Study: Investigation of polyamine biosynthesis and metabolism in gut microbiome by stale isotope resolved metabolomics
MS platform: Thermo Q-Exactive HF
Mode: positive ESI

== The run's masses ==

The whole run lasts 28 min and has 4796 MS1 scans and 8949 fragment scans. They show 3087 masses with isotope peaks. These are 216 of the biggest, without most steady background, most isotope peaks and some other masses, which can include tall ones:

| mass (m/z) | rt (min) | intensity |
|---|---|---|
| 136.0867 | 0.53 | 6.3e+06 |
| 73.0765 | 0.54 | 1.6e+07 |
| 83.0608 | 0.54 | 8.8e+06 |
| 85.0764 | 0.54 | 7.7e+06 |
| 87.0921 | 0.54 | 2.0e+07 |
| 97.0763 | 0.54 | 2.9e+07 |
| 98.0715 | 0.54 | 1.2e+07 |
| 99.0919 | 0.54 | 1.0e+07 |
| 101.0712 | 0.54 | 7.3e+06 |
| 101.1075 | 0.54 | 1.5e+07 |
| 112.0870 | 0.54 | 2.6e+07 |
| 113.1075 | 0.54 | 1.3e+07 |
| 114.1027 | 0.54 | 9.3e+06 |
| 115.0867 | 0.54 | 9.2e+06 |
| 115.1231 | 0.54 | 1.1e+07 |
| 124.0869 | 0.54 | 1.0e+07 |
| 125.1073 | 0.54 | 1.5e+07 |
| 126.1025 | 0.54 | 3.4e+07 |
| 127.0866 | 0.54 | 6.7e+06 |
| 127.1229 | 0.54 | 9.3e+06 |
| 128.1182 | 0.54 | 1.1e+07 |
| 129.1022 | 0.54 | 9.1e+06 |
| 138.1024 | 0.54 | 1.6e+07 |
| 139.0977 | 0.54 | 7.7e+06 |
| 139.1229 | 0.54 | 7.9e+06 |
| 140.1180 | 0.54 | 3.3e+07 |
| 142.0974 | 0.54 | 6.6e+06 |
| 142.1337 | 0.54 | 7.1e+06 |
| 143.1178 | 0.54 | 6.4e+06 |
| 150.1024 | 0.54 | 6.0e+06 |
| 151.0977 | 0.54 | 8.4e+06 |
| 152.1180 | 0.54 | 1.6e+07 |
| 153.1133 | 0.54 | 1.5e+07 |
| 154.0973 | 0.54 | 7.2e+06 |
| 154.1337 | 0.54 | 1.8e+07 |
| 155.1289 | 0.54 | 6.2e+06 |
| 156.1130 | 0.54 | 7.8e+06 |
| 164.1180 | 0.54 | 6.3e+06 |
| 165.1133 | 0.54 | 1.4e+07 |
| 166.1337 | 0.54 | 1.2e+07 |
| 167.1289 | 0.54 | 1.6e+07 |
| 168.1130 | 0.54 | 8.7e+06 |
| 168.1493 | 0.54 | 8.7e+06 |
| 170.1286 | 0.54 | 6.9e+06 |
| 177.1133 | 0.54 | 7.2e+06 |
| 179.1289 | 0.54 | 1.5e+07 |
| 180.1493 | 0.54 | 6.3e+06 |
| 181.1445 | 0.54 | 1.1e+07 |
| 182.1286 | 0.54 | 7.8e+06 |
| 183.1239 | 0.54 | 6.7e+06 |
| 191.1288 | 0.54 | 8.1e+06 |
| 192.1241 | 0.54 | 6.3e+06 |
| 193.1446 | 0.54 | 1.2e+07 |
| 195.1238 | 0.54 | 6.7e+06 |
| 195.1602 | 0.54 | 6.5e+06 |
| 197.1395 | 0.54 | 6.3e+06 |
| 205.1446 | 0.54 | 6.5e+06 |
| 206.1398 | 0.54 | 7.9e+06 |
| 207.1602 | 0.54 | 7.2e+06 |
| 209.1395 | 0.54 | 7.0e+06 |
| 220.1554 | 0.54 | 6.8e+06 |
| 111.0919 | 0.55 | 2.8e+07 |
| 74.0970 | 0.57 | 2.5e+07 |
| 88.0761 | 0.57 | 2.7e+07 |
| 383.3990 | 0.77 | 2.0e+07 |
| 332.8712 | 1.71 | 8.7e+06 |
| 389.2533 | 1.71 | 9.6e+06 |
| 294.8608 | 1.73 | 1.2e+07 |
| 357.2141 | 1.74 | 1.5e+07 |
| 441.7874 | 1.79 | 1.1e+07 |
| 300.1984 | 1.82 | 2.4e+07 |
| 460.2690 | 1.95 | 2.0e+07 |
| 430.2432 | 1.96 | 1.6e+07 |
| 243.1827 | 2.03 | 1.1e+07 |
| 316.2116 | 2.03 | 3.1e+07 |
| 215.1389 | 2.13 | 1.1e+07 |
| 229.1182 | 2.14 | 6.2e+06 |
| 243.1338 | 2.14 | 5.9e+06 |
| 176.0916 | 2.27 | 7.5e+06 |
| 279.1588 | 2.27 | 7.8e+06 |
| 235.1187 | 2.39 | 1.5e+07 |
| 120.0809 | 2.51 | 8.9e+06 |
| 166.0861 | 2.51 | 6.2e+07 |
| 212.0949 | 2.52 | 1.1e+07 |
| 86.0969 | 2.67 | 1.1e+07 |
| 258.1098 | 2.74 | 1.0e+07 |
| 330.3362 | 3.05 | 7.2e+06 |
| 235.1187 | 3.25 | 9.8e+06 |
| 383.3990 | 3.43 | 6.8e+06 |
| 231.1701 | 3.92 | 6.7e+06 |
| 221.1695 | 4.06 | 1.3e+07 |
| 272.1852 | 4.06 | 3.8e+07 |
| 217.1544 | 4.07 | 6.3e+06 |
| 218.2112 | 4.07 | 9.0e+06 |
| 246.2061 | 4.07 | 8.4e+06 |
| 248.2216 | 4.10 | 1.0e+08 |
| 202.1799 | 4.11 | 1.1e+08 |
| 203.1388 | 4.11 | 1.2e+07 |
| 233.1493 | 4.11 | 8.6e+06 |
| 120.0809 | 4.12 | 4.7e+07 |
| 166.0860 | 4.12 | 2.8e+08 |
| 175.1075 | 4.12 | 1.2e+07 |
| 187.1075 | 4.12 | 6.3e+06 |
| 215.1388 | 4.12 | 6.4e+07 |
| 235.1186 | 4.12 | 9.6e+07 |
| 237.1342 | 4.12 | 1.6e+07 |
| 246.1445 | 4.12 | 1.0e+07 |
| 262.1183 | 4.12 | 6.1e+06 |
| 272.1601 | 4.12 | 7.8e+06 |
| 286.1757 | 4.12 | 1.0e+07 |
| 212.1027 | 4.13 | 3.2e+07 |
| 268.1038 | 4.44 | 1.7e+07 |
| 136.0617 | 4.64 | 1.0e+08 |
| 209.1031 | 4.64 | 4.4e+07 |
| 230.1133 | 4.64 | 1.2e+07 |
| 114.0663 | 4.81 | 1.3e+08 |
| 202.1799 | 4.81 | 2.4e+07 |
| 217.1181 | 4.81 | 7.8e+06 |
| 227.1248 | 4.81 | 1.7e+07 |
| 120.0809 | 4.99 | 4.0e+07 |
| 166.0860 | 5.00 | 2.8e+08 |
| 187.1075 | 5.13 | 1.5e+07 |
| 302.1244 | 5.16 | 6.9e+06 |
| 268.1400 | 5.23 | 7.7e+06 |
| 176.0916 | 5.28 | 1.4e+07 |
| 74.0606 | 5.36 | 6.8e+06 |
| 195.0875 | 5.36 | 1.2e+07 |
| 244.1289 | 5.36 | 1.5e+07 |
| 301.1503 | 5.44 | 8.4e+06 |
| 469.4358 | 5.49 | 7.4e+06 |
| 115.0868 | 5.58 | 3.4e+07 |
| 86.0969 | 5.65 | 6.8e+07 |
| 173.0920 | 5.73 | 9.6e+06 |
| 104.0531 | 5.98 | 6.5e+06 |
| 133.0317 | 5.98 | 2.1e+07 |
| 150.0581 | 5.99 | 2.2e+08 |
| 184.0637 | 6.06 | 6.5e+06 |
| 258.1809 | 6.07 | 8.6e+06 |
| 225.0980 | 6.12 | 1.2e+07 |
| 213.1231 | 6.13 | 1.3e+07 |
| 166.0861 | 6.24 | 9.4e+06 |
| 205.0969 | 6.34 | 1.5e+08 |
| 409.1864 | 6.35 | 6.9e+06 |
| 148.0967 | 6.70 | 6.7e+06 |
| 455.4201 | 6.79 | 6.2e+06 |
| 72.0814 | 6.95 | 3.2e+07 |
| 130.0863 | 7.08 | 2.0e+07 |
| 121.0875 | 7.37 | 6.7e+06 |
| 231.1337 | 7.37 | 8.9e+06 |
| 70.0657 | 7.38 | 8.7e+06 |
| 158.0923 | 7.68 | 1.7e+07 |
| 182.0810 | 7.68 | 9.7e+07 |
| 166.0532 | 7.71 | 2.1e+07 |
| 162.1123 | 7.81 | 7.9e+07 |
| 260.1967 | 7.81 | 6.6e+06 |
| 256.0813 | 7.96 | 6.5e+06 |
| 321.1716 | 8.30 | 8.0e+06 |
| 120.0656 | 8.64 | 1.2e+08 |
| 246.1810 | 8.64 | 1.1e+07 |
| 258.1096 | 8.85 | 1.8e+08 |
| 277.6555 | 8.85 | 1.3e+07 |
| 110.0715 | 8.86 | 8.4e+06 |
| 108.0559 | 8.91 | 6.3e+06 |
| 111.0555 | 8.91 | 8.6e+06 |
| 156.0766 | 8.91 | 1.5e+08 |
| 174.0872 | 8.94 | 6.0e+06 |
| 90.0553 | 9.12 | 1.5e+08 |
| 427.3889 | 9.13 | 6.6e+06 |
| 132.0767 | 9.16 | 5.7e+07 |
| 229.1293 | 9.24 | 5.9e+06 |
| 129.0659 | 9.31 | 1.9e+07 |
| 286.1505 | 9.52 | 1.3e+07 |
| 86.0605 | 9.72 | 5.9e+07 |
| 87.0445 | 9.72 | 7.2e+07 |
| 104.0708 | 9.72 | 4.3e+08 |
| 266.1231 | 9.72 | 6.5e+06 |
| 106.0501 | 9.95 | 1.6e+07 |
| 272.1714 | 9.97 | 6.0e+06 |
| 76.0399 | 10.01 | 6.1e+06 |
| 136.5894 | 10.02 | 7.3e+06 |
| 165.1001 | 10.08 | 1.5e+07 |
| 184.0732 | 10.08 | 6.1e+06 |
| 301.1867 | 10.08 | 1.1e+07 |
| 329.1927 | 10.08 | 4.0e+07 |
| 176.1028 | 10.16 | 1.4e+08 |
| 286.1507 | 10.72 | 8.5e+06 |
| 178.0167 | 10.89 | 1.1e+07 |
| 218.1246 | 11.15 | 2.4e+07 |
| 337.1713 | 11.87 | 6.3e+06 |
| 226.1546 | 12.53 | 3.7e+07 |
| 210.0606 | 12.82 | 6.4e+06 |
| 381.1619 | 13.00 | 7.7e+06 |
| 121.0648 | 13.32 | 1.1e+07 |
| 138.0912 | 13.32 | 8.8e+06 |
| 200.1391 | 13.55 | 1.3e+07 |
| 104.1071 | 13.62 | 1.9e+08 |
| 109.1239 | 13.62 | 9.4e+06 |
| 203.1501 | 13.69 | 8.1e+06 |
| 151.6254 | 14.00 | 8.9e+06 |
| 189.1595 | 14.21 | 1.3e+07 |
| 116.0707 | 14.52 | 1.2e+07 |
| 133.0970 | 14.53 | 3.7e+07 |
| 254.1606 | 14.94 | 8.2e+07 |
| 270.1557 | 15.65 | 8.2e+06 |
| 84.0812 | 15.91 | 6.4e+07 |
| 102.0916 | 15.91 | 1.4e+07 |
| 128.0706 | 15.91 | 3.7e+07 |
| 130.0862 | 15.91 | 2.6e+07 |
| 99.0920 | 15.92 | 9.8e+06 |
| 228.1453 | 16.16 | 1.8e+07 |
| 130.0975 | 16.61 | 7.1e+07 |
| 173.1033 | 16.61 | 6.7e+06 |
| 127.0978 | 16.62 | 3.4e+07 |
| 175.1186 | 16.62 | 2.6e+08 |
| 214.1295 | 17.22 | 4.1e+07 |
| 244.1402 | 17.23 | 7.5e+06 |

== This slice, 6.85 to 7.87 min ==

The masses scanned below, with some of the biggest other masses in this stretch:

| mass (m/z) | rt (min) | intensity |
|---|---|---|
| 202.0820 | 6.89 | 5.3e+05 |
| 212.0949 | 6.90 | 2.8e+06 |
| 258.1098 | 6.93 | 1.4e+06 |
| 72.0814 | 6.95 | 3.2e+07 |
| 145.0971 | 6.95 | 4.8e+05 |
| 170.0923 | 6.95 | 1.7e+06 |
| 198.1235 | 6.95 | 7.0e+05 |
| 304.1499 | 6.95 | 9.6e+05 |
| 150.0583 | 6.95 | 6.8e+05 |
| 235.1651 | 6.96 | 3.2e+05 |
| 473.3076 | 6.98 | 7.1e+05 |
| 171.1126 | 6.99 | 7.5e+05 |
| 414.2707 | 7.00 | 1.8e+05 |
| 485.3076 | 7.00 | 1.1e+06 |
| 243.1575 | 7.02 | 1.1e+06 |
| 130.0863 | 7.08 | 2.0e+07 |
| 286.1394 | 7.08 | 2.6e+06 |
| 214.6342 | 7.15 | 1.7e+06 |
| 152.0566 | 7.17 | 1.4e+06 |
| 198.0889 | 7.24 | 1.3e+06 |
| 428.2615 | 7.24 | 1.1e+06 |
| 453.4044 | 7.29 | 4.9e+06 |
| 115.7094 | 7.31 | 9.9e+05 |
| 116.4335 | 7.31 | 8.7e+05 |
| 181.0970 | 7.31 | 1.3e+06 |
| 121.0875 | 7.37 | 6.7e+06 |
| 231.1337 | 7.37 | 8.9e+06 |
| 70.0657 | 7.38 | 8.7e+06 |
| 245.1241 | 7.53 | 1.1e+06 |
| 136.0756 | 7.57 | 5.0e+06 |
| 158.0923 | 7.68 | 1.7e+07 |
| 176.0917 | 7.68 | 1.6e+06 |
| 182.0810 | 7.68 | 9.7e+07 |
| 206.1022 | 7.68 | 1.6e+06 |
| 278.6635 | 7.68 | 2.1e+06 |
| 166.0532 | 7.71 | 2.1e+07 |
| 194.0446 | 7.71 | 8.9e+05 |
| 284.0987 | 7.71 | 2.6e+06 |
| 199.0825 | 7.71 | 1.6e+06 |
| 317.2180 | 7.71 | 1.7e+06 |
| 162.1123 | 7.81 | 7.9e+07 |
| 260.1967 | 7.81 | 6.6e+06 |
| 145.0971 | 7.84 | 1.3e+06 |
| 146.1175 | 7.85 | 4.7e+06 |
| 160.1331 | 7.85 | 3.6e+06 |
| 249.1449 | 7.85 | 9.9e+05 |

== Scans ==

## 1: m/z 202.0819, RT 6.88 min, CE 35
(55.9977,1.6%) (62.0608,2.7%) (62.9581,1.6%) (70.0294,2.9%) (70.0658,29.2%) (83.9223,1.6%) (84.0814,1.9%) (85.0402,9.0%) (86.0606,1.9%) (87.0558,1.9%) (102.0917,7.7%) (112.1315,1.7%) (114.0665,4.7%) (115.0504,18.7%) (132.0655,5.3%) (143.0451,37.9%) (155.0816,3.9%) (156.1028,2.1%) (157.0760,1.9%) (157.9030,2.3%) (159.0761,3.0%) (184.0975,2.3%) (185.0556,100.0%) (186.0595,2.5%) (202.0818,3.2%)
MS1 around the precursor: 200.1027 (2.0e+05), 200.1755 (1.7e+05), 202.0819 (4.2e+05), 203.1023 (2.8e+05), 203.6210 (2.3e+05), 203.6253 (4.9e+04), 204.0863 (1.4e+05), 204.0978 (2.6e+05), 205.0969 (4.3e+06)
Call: The ion is C7H12N3O4+.
Peak formulas, by exact mass:
  70.0658 C4H8N+
  85.0402 C3H5N2O+
  102.0917 C5H12NO+
  114.0665 C4H8N3O+
  115.0504 C4H7N2O2+
  132.0655 C5H10NO3+
  143.0451 C5H7N2O3+
  185.0556 C7H9N2O4+
  202.0818 precursor

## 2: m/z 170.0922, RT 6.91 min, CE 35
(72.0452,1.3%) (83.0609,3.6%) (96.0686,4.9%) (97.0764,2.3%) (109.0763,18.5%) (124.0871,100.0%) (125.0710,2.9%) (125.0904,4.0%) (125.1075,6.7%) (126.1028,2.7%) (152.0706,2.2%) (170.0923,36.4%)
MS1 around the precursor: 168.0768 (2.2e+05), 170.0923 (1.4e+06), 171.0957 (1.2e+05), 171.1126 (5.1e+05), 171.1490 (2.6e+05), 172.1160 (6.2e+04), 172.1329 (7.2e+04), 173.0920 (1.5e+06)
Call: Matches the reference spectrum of 1-Methyl-L-histidine. Formula C7H11N3O2, ion [M+H]+, structure C(c1cn(C)cn1)C(N)C(=O)O. The isomer 3-methylhistidine (Cn1cncc1CC(N)C(=O)O) fits about as well.
Peak formulas, by exact mass:
  83.0609 C4H7N2+
  97.0764 C5H9N2+
  109.0763 C6H9N2+
  124.0871 C6H10N3+
  125.0710 C6H9N2O+
  170.0923 precursor

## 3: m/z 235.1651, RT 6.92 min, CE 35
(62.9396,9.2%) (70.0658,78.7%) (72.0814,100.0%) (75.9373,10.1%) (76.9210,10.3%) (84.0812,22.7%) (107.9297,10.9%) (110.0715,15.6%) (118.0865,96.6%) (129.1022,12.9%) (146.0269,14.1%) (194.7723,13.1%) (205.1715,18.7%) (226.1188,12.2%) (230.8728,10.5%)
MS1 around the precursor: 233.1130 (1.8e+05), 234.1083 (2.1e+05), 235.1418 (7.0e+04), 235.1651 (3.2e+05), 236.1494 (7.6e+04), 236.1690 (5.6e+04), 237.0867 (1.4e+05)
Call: Best ion formula, uncertain: C10H23N2O4+.
Peak formulas, by exact mass:
  70.0658 C4H8N+
  72.0814 C4H10N+
  84.0812 C5H10N+
  118.0865 C5H12NO2+
  129.1022 C6H13N2O+

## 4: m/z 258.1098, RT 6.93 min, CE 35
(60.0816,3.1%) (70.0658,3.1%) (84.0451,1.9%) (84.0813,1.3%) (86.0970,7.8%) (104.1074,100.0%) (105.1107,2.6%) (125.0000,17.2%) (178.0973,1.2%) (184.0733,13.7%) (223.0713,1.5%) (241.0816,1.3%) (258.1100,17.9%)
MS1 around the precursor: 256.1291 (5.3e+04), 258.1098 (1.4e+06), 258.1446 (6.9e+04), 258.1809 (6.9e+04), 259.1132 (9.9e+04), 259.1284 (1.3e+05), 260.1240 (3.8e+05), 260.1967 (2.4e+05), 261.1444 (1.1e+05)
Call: Putatively Glycero-3-phosphocholine (C8H20NO6P, [M+H]+): C(COP(=O)([O-])OCC(O)CO)[N+](C)(C)C.
Peak formulas, by exact mass:
  60.0816 C3H10N+
  86.0970 C5H12N+
  104.1074 C5H14NO+
  125.0000 C2H6O4P+
  184.0733 C5H15NO4P+
  258.1100 precursor

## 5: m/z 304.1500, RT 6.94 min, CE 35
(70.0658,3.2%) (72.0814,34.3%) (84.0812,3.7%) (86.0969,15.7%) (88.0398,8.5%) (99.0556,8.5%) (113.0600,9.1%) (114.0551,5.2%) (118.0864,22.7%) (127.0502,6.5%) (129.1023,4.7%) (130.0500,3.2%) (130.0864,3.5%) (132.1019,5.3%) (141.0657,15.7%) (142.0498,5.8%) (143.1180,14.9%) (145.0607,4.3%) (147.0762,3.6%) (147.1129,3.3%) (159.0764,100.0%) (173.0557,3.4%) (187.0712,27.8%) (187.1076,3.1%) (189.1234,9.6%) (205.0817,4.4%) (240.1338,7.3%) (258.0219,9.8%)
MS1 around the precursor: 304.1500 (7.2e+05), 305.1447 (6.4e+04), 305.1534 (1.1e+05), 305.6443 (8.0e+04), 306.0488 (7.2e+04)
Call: C12H22N3O6+; most likely C12H21N3O6 as [M+H]+. No structure assigned.
Peak formulas, by exact mass:
  72.0814 C4H10N+
  86.0969 C5H12N+
  88.0398 C3H6NO2+
  99.0556 C4H7N2O+
  113.0600 C6H9O2+
  114.0551 C5H8NO2+
  118.0864 C5H12NO2+
  127.0502 C5H7N2O2+
  129.1023 C6H13N2O+
  132.1019 C6H14NO2+
  141.0657 C6H9N2O2+
  142.0498 C6H8NO3+
  143.1180 C7H15N2O+
  145.0607 C5H9N2O3+
  159.0764 C6H11N2O3+
  187.0712 C7H11N2O4+
  189.1234 C8H17N2O3+
  205.0817 C7H13N2O5+

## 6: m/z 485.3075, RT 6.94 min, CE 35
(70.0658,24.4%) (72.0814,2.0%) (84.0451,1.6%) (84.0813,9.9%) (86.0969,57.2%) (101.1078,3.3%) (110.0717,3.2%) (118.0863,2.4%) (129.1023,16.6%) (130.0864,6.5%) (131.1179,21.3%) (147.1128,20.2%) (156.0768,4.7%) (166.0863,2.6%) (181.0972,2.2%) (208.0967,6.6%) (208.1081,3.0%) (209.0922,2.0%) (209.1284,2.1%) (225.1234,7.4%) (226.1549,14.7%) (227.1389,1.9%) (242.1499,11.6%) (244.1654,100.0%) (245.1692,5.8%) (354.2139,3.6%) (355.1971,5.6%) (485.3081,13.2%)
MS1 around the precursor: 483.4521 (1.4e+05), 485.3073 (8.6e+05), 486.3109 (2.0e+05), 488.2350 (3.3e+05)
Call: C22H41N6O6+; most likely C22H40N6O6 as [M+H]+. No structure assigned.
Peak formulas, by exact mass:
  70.0658 C4H8N+
  84.0813 C5H10N+
  86.0969 C5H12N+
  129.1023 C6H13N2O+
  130.0864 C6H12NO2+
  131.1179 C6H15N2O+
  147.1128 C6H15N2O2+
  156.0768 C6H10N3O2+
  208.0967 C11H14NO3+
  225.1234 C11H17N2O3+
  226.1549 C11H20N3O2+
  242.1499 C11H20N3O3+
  244.1654 C11H22N3O3+
  485.3081 precursor
Chance of each structure for C22H40N6O6 [M+H]+:
  0.17 CCC(C)C(N)C(=O)NC(CCC(N)=O)C(=O)N1CCCC1C(=O)NC(CCCCN)C(=O)O (in silico)
  0.03 CC(C)CC(N)C(=O)NC(CCC(N)=O)C(=O)N1CCCC1C(=O)NC(CCCCN)C(=O)O (in silico)
  0.80 something else

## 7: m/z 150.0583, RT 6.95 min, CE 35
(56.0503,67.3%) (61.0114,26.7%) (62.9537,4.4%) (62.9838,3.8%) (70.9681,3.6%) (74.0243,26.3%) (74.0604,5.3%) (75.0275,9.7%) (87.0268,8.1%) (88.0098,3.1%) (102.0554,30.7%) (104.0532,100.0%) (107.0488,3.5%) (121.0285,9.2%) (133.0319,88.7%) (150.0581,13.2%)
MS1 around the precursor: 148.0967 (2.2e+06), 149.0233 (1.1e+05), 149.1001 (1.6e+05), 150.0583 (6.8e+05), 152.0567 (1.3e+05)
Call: [M+H]+, C5H11NO2S, CSCCC(N)C(=O)O, Methionine [level 2].
Peak formulas, by exact mass:
  56.0503 C3H6N+
  61.0114 C2H5S+
  74.0243 C2H4NO2+
  74.0604 C3H8NO+
  87.0268 C4H7S+
  102.0554 C4H8NO2+
  104.0532 C4H10NS+
  133.0319 C5H9O2S+
  150.0581 precursor

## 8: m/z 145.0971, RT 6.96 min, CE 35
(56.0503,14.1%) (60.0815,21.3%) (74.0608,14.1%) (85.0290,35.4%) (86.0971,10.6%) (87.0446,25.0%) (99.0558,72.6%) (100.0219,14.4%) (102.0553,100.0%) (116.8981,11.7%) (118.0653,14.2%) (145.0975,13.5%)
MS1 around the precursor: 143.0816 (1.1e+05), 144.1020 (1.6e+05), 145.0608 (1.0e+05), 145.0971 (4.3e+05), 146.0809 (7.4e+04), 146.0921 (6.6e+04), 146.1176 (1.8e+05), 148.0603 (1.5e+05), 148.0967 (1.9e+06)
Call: The ion is C6H13N2O2+.
Peak formulas, by exact mass:
  56.0503 C3H6N+
  60.0815 C3H10N+
  74.0608 C3H8NO+
  85.0290 C4H5O2+
  86.0971 C5H12N+
  87.0446 C4H7O2+
  99.0558 C4H7N2O+
  102.0553 C4H8NO2+
  145.0975 precursor

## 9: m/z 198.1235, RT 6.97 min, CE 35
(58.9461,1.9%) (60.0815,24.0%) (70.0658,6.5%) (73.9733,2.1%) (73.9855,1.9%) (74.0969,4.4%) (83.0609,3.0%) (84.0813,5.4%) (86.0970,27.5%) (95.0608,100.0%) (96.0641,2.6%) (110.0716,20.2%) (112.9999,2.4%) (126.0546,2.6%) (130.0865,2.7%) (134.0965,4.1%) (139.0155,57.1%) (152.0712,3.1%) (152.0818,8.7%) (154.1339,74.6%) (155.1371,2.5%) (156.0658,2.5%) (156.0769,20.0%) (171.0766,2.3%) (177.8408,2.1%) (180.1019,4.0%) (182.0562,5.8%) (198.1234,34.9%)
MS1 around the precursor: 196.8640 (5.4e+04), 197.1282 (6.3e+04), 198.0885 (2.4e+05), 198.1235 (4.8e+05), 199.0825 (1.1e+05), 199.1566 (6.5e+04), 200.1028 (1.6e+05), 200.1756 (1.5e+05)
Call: The ion is C9H16N3O2+.
Peak formulas, by exact mass:
  60.0815 C3H10N+
  70.0658 C4H8N+
  74.0969 C4H12N+
  84.0813 C5H10N+
  86.0970 C5H12N+
  95.0608 C5H7N2+
  110.0716 C5H8N3+
  152.0818 C7H10N3O+
  154.1339 C8H16N3+
  156.0769 C6H10N3O2+
  198.1234 precursor

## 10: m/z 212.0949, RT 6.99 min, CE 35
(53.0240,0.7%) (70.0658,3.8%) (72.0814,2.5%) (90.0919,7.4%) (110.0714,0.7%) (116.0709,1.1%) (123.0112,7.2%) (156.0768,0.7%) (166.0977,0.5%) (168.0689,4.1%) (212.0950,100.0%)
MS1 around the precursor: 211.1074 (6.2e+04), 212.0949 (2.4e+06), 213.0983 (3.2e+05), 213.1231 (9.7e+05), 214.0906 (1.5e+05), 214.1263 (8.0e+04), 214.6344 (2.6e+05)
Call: The ion is C7H18NO4S+. Class: Organic sulfonic acids and derivatives.
Peak formulas, by exact mass:
  70.0658 C4H8N+
  72.0814 C4H10N+
  90.0919 C4H12NO+
  116.0709 C5H10NO2+
  123.0112 C3H7O3S+
  168.0689 C5H14NO3S+
  212.0950 precursor

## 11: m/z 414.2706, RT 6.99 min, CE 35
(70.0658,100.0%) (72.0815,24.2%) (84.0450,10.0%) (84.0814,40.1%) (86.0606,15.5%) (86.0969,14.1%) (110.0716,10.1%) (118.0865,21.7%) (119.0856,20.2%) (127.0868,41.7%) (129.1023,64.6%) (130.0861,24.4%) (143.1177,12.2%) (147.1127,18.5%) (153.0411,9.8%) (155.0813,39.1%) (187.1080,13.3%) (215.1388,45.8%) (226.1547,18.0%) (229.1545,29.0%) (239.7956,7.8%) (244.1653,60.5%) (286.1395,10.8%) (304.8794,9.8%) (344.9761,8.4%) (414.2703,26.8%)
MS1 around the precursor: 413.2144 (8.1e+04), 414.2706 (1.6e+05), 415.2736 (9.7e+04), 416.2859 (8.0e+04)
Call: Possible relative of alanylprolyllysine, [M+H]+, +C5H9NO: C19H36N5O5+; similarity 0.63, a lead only. Small ions: 147.1127 C6H15N2O2+, 129.1023 C6H13N2O+, 127.0868 C6H11N2O+, 119.0856 C9H11+, 118.0865 C5H12NO2+, 110.0716 C5H8N3+, 86.0969 C5H12N+, 86.0606 C4H8NO+, 84.0814 C5H10N+, 84.0450 C4H6NO+, 72.0815 C4H10N+, 70.0658 C4H8N+.

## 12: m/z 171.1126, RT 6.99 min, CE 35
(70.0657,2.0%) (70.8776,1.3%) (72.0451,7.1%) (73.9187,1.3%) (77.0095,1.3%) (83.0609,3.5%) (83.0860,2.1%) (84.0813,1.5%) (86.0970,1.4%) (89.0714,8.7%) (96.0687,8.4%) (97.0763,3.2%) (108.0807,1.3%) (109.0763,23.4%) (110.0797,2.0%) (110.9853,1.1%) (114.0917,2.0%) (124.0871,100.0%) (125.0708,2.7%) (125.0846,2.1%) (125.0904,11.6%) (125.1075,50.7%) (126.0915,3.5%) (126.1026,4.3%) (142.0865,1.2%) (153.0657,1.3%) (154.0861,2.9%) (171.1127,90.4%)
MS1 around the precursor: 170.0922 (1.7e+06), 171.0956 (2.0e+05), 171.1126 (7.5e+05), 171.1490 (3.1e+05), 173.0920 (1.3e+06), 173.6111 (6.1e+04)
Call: C8H15N2O2+; most likely C8H14N2O2 as [M+H]+. No structure assigned.

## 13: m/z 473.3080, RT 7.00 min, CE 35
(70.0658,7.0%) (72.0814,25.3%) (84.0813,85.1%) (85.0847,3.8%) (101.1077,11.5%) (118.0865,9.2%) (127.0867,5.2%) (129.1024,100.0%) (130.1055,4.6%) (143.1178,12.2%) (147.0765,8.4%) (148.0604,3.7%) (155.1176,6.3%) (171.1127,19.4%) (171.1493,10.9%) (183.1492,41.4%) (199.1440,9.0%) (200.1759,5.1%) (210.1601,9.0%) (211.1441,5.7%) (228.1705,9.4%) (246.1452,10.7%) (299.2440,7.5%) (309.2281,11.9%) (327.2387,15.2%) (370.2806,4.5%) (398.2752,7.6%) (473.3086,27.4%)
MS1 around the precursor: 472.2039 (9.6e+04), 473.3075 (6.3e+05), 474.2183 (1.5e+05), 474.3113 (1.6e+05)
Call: [M+H]+ of C21H40N6O6; a weak lead is CC(NC(=O)C(NC(=O)C(NC(=O)C(N)CCCCN)C(C)C)C(C)C)C(=O)NCC(=O)O or something close to it.
Peak formulas, by exact mass:
  70.0658 C4H8N+
  72.0814 C4H10N+
  84.0813 C5H10N+
  101.1077 C5H13N2+
  118.0865 C5H12NO2+
  127.0867 C6H11N2O+
  129.1024 C6H13N2O+
  143.1178 C7H15N2O+
  147.0765 C5H11N2O3+
  155.1176 C8H15N2O+
  171.1127 C8H15N2O2+
  171.1493 C9H19N2O+
  183.1492 C10H19N2O+
  199.1440 C10H19N2O2+
  200.1759 C10H22N3O+
  210.1601 C11H20N3O+
  211.1441 C11H19N2O2+
  228.1705 C11H22N3O2+
  246.1452 C10H20N3O4+
  299.2440 C15H31N4O2+
  327.2387 C16H31N4O3+
  473.3086 precursor

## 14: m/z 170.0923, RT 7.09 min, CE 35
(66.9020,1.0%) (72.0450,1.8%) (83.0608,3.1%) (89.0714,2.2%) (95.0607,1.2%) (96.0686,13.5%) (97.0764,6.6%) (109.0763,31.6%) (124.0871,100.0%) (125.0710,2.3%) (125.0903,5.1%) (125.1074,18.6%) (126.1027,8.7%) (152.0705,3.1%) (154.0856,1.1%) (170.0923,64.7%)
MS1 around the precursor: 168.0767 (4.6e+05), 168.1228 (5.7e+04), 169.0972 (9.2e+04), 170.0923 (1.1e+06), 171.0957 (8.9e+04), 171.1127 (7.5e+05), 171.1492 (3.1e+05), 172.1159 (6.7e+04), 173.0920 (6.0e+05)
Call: [M+H]+, C7H11N3O2, NC(Cc1cn(C)cn1)C(=O)O, 1-Methyl-L-histidine [level 2] Alternative with the same formula: 3-methylhistidine (Cn1cncc1CC(N)C(=O)O).
Peak formulas, by exact mass:
  72.0450 C3H6NO+
  83.0608 C4H7N2+
  89.0714 C3H9N2O+
  97.0764 C5H9N2+
  109.0763 C6H9N2+
  124.0871 C6H10N3+
  125.0710 C6H9N2O+
  170.0923 precursor

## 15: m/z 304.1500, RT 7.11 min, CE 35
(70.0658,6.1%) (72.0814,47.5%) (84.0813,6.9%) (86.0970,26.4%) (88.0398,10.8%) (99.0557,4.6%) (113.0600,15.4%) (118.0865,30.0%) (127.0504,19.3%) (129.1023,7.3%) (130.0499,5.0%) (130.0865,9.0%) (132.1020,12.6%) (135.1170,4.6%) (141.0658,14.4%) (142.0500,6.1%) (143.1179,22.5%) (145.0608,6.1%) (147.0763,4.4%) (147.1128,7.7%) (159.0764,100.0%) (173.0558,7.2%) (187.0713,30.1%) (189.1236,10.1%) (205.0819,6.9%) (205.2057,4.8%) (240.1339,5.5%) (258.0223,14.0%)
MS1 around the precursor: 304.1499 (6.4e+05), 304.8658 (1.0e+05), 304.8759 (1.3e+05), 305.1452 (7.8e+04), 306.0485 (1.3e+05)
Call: C12H22N3O6+; most likely C12H21N3O6 as [M+H]+. No structure assigned.
Peak formulas, by exact mass:
  70.0658 C4H8N+
  72.0814 C4H10N+
  84.0813 C5H10N+
  86.0970 C5H12N+
  88.0398 C3H6NO2+
  99.0557 C4H7N2O+
  113.0600 C6H9O2+
  118.0865 C5H12NO2+
  127.0504 C5H7N2O2+
  129.1023 C6H13N2O+
  130.0499 C5H8NO3+
  130.0865 C6H12NO2+
  132.1020 C6H14NO2+
  135.1170 C10H15+
  141.0658 C6H9N2O2+
  142.0500 C6H8NO3+
  143.1179 C7H15N2O+
  145.0608 C5H9N2O3+
  147.0763 C5H11N2O3+
  147.1128 C6H15N2O2+
  159.0764 C6H11N2O3+
  173.0558 C6H9N2O4+
  187.0713 C7H11N2O4+
  189.1236 C8H17N2O3+
  205.0819 C7H13N2O5+
  240.1339 C11H18N3O3+

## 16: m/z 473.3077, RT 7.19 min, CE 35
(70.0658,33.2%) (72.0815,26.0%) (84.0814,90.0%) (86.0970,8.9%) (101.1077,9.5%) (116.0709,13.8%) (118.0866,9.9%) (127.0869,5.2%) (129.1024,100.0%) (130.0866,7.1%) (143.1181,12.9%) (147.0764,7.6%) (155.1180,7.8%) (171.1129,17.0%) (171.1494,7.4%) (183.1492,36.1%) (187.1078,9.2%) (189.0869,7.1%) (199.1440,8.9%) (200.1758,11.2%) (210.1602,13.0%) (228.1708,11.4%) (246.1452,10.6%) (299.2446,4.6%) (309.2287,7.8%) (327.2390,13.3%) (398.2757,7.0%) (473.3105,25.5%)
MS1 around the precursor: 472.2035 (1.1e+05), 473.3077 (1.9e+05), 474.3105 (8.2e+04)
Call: [M+H]+ of C21H40N6O6; a weak lead is CC(NC(=O)C(NC(=O)C(NC(=O)C(N)CCCCN)C(C)C)C(C)C)C(=O)NCC(=O)O or something close to it.
Peak formulas, by exact mass:
  70.0658 C4H8N+
  72.0815 C4H10N+
  84.0814 C5H10N+
  86.0970 C5H12N+
  101.1077 C5H13N2+
  116.0709 C5H10NO2+
  118.0866 C5H12NO2+
  127.0869 C6H11N2O+
  129.1024 C6H13N2O+
  130.0866 C6H12NO2+
  143.1181 C7H15N2O+
  147.0764 C5H11N2O3+
  155.1180 C8H15N2O+
  171.1129 C8H15N2O2+
  171.1494 C9H19N2O+
  183.1492 C10H19N2O+
  187.1078 C8H15N2O3+
  189.0869 C7H13N2O4+
  199.1440 C10H19N2O2+
  200.1758 C10H22N3O+
  210.1602 C11H20N3O+
  228.1708 C11H22N3O2+
  246.1452 C10H20N3O4+
  299.2446 C15H31N4O2+
  327.2390 C16H31N4O3+
  398.2757 C19H36N5O4+
  473.3105 precursor

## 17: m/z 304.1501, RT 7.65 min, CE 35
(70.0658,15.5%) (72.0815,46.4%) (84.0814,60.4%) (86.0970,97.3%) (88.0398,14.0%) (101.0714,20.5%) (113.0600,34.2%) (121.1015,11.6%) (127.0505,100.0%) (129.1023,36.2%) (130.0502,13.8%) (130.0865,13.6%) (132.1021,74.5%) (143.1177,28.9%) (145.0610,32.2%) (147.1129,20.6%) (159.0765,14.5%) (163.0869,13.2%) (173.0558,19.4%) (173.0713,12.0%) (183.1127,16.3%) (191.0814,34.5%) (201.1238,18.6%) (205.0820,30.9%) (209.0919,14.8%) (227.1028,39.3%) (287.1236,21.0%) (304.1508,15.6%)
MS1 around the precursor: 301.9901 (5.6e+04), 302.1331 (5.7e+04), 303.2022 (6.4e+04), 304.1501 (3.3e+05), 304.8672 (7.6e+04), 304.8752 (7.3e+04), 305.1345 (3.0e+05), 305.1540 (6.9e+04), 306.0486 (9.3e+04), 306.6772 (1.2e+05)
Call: C12H22N3O6+; most likely C12H21N3O6 as [M+H]+. No structure assigned.
Peak formulas, by exact mass:
  70.0658 C4H8N+
  72.0815 C4H10N+
  84.0814 C5H10N+
  86.0970 C5H12N+
  88.0398 C3H6NO2+
  101.0714 C4H9N2O+
  113.0600 C6H9O2+
  121.1015 C9H13+
  127.0505 C5H7N2O2+
  129.1023 C6H13N2O+
  130.0502 C5H8NO3+
  130.0865 C6H12NO2+
  132.1021 C6H14NO2+
  143.1177 C7H15N2O+
  145.0610 C5H9N2O3+
  147.1129 C6H15N2O2+
  159.0765 C6H11N2O3+
  163.0869 C9H11N2O+
  173.0558 C6H9N2O4+
  173.0713 C10H9N2O+
  183.1127 C9H15N2O2+
  191.0814 C10H11N2O2+
  201.1238 C9H17N2O3+
  205.0820 C7H13N2O5+
  209.0919 C10H13N2O3+
  227.1028 C10H15N2O4+
  287.1236 C12H19N2O6+
  304.1508 precursor

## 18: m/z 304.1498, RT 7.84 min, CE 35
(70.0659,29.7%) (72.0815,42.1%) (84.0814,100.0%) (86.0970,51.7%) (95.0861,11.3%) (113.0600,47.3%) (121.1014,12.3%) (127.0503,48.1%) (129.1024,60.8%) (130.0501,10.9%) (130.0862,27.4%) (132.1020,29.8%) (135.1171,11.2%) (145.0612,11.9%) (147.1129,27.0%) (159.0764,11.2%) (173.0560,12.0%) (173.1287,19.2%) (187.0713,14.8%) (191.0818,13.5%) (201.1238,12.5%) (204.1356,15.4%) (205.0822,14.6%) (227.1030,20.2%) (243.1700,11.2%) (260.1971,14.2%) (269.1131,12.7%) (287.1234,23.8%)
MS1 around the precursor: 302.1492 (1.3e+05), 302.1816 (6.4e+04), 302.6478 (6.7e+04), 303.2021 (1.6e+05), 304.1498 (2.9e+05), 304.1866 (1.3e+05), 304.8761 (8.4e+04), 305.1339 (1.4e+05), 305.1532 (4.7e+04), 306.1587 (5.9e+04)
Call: C12H22N3O6+; most likely C12H21N3O6 as [M+H]+. No structure assigned.
Peak formulas, by exact mass:
  70.0659 C4H8N+
  72.0815 C4H10N+
  84.0814 C5H10N+
  86.0970 C5H12N+
  95.0861 C7H11+
  113.0600 C6H9O2+
  121.1014 C9H13+
  127.0503 C5H7N2O2+
  129.1024 C6H13N2O+
  130.0501 C5H8NO3+
  130.0862 C6H12NO2+
  132.1020 C6H14NO2+
  135.1171 C10H15+
  145.0612 C5H9N2O3+
  147.1129 C6H15N2O2+
  159.0764 C6H11N2O3+
  173.0560 C6H9N2O4+
  173.1287 C8H17N2O2+
  187.0713 C7H11N2O4+
  191.0818 C10H11N2O2+
  201.1238 C9H17N2O3+
  204.1356 C8H18N3O3+
  205.0822 C7H13N2O5+
  227.1030 C10H15N2O4+
  269.1131 C12H17N2O5+
  287.1234 C12H19N2O6+

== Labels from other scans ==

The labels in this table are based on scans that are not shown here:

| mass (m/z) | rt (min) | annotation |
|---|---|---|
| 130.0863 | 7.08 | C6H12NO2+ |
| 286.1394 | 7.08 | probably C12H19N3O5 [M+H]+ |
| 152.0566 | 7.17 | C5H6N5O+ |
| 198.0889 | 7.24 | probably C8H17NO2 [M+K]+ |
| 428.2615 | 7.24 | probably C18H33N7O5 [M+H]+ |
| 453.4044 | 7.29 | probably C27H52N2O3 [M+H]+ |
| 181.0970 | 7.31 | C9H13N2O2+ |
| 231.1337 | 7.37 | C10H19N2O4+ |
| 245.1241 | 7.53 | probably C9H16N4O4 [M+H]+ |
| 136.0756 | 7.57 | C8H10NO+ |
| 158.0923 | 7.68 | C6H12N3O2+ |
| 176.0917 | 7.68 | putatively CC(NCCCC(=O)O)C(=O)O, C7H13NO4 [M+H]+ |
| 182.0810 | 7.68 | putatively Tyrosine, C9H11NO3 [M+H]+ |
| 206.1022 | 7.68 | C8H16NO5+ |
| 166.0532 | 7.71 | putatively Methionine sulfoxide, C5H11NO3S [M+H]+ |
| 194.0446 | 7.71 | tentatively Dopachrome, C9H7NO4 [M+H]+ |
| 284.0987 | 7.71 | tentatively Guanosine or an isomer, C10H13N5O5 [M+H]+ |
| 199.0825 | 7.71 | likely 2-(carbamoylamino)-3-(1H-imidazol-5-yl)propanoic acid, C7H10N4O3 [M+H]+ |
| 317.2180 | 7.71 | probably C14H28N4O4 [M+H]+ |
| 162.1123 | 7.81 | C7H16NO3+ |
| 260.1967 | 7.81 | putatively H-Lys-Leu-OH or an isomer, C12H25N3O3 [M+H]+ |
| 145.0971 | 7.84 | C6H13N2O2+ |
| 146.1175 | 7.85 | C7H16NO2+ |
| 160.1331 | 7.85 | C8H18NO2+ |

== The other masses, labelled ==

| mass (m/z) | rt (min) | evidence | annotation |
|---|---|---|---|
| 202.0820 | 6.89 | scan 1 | C7H12N3O4+ |
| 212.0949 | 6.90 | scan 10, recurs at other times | C7H18NO4S+ (perhaps background, or a peak's tail) |
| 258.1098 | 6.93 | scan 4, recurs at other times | putatively Glycero-3-phosphocholine, C8H20NO6P [M+H]+ (perhaps background, or a peak's tail) |
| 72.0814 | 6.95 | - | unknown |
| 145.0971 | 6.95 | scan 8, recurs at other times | C6H13N2O2+ (perhaps background, or a peak's tail) |
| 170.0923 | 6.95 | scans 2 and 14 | putatively 1-Methyl-L-histidine or an isomer, C7H11N3O2 [M+H]+ |
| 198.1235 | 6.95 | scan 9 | C9H16N3O2+ |
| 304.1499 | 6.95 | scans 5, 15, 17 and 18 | probably C12H21N3O6 [M+H]+ |
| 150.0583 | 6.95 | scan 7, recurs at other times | putatively Methionine, C5H11NO2S [M+H]+ (perhaps background, or a peak's tail) |
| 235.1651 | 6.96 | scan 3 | tentatively C10H23N2O4+ |
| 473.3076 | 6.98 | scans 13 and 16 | tentatively CC(NC(=O)C(NC(=O)C(NC(=O)C(N)CCCCN)C(C)C)C(C)C)C(=O)NCC(=O)O or an isomer, C21H40N6O6 [M+H]+ |
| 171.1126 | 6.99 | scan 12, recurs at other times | probably C8H14N2O2 [M+H]+ (perhaps background, or a peak's tail) |
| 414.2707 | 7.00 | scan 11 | unknown |
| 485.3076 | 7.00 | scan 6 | probably C22H40N6O6 [M+H]+ |
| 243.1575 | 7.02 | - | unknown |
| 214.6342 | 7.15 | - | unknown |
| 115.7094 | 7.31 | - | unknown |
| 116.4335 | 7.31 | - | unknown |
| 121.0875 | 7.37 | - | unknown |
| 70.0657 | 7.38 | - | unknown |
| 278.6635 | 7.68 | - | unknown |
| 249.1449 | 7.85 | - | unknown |